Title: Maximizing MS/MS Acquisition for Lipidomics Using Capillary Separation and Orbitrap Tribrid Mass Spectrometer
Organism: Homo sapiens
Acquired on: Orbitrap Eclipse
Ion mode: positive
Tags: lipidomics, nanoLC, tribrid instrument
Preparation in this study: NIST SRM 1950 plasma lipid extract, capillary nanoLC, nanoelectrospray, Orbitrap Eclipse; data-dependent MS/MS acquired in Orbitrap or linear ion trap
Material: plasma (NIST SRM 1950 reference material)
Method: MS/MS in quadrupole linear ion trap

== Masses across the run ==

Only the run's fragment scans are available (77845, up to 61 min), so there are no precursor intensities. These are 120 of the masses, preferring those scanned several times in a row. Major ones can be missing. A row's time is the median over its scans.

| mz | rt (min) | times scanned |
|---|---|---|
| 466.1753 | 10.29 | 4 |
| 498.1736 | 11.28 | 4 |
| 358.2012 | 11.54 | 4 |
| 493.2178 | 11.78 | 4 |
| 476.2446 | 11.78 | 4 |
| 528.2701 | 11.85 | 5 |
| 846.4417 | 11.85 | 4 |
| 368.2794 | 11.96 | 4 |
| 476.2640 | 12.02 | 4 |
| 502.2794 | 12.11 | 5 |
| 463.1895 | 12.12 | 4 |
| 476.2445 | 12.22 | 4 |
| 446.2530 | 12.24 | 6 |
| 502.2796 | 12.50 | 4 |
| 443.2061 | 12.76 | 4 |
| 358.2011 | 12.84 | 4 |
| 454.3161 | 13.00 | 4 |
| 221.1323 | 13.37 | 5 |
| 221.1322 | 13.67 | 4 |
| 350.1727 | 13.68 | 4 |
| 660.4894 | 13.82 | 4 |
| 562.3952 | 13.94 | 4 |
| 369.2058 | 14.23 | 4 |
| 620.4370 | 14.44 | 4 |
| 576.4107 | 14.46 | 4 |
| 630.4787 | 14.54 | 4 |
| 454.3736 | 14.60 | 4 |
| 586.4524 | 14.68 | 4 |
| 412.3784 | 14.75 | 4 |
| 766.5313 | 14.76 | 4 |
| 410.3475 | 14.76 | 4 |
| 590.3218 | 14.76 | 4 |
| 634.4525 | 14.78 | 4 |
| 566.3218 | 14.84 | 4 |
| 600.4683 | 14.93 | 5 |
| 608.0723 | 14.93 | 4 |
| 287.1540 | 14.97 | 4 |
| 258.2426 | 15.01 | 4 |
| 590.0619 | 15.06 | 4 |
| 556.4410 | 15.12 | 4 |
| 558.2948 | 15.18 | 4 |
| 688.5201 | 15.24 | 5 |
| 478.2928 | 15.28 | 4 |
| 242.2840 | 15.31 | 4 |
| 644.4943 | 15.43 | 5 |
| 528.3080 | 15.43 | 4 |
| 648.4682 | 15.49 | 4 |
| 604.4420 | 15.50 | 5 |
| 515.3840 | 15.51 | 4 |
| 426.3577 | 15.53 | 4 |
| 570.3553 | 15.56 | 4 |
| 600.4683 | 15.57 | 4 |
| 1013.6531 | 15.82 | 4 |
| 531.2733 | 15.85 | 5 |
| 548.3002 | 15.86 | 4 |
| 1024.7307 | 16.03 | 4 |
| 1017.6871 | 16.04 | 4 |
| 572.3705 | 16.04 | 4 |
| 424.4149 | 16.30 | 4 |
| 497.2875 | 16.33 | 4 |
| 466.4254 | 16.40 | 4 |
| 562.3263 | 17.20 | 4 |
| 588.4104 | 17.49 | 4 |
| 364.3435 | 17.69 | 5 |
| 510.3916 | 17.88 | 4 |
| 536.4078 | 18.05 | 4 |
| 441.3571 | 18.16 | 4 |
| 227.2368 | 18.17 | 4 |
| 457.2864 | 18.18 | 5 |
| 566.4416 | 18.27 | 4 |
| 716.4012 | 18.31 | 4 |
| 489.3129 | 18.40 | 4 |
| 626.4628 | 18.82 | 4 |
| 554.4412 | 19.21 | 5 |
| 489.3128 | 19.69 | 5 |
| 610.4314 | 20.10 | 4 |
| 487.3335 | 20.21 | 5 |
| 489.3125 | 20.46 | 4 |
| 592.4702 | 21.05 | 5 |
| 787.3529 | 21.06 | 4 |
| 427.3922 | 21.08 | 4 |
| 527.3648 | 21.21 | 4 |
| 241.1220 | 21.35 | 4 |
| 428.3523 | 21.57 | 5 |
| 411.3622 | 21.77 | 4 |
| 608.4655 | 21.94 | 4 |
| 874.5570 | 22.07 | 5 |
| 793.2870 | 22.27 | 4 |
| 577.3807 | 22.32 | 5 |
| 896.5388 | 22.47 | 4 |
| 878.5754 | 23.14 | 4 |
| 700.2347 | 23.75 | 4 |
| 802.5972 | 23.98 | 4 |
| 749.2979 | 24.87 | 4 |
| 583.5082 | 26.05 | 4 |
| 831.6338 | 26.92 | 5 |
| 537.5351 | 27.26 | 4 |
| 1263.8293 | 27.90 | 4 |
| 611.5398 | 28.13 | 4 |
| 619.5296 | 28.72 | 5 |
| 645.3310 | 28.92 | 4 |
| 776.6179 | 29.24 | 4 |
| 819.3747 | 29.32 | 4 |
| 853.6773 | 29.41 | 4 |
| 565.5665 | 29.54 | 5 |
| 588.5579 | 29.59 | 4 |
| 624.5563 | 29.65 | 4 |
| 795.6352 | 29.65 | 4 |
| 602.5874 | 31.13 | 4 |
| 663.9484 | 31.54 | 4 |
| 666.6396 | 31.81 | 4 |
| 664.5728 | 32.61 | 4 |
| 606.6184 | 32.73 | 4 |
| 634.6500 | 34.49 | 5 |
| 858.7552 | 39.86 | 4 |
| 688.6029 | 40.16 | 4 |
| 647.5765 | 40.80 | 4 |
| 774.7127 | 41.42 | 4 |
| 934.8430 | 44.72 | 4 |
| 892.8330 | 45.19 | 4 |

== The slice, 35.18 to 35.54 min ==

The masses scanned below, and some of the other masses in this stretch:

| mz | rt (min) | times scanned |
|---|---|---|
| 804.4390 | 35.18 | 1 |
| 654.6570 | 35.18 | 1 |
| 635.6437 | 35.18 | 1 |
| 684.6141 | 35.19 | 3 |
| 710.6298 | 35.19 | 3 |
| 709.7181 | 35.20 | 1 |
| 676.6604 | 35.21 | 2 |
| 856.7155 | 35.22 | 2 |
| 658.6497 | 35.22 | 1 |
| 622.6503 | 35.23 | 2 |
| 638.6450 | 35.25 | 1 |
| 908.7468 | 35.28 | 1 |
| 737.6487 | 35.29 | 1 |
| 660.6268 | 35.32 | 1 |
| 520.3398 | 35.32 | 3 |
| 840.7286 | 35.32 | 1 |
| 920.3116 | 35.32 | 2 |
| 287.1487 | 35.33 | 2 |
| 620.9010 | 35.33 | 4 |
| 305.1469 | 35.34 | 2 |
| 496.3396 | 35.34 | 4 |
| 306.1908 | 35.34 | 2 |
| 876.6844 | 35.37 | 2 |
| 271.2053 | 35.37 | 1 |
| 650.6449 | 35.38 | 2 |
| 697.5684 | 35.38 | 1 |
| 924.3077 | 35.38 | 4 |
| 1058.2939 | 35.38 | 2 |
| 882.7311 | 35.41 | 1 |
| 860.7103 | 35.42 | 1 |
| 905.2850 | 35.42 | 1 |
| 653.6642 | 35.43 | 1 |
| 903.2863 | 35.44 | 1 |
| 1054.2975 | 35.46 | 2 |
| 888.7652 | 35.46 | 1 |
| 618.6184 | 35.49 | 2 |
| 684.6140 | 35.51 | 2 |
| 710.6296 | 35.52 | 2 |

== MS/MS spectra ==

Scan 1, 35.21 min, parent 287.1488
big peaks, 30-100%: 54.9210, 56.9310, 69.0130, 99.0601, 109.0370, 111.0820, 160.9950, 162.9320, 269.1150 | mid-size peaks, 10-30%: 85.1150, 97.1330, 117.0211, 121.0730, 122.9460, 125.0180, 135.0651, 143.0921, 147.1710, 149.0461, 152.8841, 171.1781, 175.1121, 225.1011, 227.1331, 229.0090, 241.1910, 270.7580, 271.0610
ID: Unknown.

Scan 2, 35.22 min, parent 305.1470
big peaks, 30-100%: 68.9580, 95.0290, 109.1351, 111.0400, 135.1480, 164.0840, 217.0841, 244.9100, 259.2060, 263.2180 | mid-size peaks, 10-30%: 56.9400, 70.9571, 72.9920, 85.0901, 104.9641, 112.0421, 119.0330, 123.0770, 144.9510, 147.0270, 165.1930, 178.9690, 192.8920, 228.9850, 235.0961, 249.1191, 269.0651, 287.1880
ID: Best ion formula, uncertain: C14H22N2NaO4+. This ion alone may not settle the call. Much of the strong signal is not assigned to this ion.

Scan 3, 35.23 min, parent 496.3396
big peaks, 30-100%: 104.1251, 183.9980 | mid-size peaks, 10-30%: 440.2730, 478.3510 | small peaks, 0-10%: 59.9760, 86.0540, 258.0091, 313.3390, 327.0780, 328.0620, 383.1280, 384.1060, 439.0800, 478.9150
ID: Best ion formula, uncertain: C24H51NO7P+. This scan alone may not settle the call. Much of the strong signal is not assigned to this ion.

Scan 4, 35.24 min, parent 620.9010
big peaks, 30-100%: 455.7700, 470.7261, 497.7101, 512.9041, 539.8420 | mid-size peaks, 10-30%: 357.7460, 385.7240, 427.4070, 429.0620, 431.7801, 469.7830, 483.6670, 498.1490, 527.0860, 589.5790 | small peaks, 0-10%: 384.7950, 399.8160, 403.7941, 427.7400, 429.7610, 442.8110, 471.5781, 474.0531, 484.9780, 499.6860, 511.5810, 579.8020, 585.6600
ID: Reads as inorganic or metal-containing ion. Confidence 0.65.

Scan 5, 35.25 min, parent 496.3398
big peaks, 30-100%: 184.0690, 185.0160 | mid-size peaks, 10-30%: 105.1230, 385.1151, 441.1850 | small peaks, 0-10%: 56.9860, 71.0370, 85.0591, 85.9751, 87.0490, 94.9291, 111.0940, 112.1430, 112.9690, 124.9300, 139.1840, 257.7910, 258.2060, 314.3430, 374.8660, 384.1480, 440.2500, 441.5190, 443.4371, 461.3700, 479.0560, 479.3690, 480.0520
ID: Best ion formula, uncertain: C24H51NO7P+.

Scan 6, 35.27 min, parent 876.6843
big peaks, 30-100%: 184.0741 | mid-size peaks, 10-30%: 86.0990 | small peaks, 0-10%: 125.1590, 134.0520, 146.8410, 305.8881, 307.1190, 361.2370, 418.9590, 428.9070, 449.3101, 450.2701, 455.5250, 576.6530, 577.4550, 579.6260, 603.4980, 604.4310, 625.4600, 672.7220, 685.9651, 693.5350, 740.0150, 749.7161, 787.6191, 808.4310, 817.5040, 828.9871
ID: ether phosphatidylcholine; PC O-44:6; C52H94NO7P; [M+H]+.

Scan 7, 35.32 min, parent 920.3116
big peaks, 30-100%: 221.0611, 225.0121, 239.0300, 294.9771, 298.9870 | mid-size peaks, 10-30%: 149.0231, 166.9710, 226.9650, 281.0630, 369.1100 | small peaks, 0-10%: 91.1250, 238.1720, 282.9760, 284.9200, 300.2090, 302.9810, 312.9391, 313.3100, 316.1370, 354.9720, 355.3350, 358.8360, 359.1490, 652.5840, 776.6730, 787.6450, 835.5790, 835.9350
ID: Reads as siloxane background ion. This scan alone may not settle the call. Confidence 0.93.

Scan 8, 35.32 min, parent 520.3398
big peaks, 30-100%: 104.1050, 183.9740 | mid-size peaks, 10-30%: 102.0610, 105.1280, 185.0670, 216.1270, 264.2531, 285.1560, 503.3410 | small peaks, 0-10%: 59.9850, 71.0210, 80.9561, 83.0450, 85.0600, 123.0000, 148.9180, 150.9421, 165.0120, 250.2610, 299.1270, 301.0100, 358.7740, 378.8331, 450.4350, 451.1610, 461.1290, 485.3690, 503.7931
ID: Ion C26H51NO7P+, likely [M+H]+ of C26H50NO7P; structure open. Much of the strong signal is not assigned to this ion.

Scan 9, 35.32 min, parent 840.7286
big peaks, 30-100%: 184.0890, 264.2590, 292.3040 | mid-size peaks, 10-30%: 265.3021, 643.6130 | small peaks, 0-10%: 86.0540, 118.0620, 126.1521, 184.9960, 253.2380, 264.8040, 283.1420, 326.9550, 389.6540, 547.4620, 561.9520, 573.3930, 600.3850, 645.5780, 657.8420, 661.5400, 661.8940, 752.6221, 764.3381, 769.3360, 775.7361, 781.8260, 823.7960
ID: Best ion formula, uncertain: C50H98NO8+.

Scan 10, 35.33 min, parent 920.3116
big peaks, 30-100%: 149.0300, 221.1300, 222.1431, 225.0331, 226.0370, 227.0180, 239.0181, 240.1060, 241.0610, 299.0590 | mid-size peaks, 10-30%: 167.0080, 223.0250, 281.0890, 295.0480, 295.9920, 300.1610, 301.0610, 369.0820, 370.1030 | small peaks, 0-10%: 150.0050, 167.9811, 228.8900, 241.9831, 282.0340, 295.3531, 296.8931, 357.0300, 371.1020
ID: Reads as siloxane background ion. This scan alone may not settle the call. Confidence 0.93.

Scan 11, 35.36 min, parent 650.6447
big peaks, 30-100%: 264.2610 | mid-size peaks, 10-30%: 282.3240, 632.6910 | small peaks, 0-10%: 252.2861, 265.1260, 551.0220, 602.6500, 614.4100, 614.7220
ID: Ion formula C42H84NO3+; adduct and structure open. This scan alone may not settle the call. Much of the strong signal is not assigned to this ion.

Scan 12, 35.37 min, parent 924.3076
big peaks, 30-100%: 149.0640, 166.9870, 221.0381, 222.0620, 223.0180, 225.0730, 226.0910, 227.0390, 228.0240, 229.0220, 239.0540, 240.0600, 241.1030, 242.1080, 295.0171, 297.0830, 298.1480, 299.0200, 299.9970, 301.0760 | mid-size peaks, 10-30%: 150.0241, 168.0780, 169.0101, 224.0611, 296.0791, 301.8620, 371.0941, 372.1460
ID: Reads as siloxane background ion. This scan alone may not settle the call. Confidence 0.93.

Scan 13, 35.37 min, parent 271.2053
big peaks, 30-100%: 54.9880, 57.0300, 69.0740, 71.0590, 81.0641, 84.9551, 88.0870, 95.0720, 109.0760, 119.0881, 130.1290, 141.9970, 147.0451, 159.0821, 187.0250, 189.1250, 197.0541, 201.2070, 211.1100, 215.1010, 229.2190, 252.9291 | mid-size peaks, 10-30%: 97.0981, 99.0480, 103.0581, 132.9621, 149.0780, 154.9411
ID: Not annotated.

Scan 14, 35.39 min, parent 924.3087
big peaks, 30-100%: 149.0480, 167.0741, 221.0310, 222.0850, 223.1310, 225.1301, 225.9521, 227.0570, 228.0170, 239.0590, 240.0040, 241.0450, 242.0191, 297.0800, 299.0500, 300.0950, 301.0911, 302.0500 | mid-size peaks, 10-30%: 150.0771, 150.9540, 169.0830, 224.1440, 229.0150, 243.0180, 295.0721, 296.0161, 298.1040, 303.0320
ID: Reads as siloxane background ion. This scan alone may not settle the call. Confidence 0.93.

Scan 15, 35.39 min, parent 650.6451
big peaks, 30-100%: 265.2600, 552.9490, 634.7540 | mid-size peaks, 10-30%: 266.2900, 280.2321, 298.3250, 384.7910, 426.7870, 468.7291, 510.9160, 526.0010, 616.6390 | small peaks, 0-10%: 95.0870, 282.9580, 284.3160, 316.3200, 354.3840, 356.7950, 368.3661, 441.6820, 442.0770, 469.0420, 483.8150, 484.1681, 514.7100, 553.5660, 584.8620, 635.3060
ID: Best ion formula, uncertain: C42H84NO3+. Much of the strong signal is not assigned to this ion.

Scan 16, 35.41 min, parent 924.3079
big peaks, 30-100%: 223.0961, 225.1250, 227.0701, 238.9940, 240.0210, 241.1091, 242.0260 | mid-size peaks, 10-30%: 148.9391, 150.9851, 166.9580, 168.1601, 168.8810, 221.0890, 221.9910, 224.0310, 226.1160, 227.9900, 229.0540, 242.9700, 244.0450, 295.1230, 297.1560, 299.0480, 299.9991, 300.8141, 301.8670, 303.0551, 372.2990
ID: Reads as siloxane background ion. This scan alone may not settle the call. Confidence 0.93.

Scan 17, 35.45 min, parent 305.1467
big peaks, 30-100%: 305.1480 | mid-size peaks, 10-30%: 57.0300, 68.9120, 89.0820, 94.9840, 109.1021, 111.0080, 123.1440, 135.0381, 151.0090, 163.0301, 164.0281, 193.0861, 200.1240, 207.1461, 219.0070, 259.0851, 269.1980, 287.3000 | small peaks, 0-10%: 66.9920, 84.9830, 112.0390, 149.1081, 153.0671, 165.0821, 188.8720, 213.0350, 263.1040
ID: Best ion formula, uncertain: C14H22N2NaO4+. This ion alone may not settle the call.

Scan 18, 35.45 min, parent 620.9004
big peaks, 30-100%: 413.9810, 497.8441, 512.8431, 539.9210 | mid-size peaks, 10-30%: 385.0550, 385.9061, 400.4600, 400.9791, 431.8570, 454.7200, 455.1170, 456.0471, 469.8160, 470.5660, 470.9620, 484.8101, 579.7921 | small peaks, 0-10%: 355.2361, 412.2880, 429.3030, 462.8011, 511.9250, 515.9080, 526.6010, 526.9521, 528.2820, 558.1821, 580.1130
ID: Reads as inorganic or metal-containing ion. Confidence 0.65.

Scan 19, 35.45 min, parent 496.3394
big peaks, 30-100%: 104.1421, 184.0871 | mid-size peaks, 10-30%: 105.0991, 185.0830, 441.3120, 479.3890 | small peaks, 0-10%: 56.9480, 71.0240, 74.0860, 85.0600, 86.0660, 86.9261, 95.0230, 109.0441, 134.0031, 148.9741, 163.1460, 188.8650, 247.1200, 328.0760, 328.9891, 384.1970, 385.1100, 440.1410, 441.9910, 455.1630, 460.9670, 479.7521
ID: Best ion formula, uncertain: C24H51NO7P+. This scan alone may not settle the call.

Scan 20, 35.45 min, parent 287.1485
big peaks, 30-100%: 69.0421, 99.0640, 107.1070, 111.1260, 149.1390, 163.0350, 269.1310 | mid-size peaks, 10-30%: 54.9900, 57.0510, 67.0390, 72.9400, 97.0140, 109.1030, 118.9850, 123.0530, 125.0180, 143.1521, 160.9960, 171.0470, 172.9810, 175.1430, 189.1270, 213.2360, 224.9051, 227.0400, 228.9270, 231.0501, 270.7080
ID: No confident match or formula.

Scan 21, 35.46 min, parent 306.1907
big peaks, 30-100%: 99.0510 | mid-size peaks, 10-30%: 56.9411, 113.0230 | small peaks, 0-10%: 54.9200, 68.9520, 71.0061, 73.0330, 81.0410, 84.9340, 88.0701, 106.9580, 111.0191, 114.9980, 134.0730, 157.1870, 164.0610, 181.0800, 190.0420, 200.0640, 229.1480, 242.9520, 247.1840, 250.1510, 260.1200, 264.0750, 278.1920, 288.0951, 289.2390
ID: Unknown.

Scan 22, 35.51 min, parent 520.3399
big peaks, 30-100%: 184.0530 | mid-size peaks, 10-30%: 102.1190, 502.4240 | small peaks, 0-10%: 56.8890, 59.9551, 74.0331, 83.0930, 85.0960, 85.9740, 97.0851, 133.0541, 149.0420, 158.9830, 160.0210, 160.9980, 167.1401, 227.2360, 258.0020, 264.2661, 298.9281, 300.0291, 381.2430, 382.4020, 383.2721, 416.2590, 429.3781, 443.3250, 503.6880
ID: Ion formula C26H51NO7P+; adduct and structure open. This scan alone may not settle the call.

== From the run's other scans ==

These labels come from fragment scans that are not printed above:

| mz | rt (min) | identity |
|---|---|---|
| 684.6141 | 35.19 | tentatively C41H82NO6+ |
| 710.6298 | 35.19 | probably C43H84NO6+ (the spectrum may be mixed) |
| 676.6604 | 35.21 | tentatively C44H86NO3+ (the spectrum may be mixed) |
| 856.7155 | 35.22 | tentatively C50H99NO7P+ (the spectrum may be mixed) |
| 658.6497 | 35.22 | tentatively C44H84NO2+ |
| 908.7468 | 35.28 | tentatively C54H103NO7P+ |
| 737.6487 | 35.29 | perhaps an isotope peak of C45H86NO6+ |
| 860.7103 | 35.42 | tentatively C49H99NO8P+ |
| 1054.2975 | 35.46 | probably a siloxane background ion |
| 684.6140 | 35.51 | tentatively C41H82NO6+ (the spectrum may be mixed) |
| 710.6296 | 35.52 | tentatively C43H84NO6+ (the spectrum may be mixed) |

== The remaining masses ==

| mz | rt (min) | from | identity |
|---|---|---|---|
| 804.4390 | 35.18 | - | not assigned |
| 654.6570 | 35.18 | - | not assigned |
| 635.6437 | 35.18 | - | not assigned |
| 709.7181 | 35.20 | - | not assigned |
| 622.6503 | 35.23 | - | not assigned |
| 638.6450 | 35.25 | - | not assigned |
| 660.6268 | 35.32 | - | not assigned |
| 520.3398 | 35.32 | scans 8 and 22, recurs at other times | probably C26H50NO7P [M+H]+ (the spectrum may be mixed) (perhaps background, or a peak's tail) |
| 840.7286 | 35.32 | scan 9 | tentatively C50H98NO8+ |
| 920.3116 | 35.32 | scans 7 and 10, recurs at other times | probably a siloxane background ion (perhaps background, or a peak's tail) |
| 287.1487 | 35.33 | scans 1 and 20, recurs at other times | not assigned (perhaps background, or a peak's tail) |
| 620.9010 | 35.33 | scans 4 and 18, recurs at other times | probably an inorganic or metal-containing ion (perhaps background, or a peak's tail) |
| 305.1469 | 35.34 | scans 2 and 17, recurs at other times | tentatively C14H22N2NaO4+ (the spectrum may be mixed) (perhaps background, or a peak's tail) |
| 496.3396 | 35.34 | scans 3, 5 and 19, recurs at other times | tentatively C24H51NO7P+ (the spectrum may be mixed) (perhaps background, or a peak's tail) |
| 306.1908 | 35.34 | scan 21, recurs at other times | not assigned (perhaps background, or a peak's tail) |
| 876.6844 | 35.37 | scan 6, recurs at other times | PC O-44:6, C52H94NO7P [M+H]+ (perhaps background, or a peak's tail) |
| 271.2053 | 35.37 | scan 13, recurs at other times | not assigned (perhaps background, or a peak's tail) |
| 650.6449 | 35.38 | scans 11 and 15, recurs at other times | probably C42H84NO3+ (the spectrum may be mixed) (perhaps background, or a peak's tail) |
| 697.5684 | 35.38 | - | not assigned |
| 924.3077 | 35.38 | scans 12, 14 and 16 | probably a siloxane background ion |
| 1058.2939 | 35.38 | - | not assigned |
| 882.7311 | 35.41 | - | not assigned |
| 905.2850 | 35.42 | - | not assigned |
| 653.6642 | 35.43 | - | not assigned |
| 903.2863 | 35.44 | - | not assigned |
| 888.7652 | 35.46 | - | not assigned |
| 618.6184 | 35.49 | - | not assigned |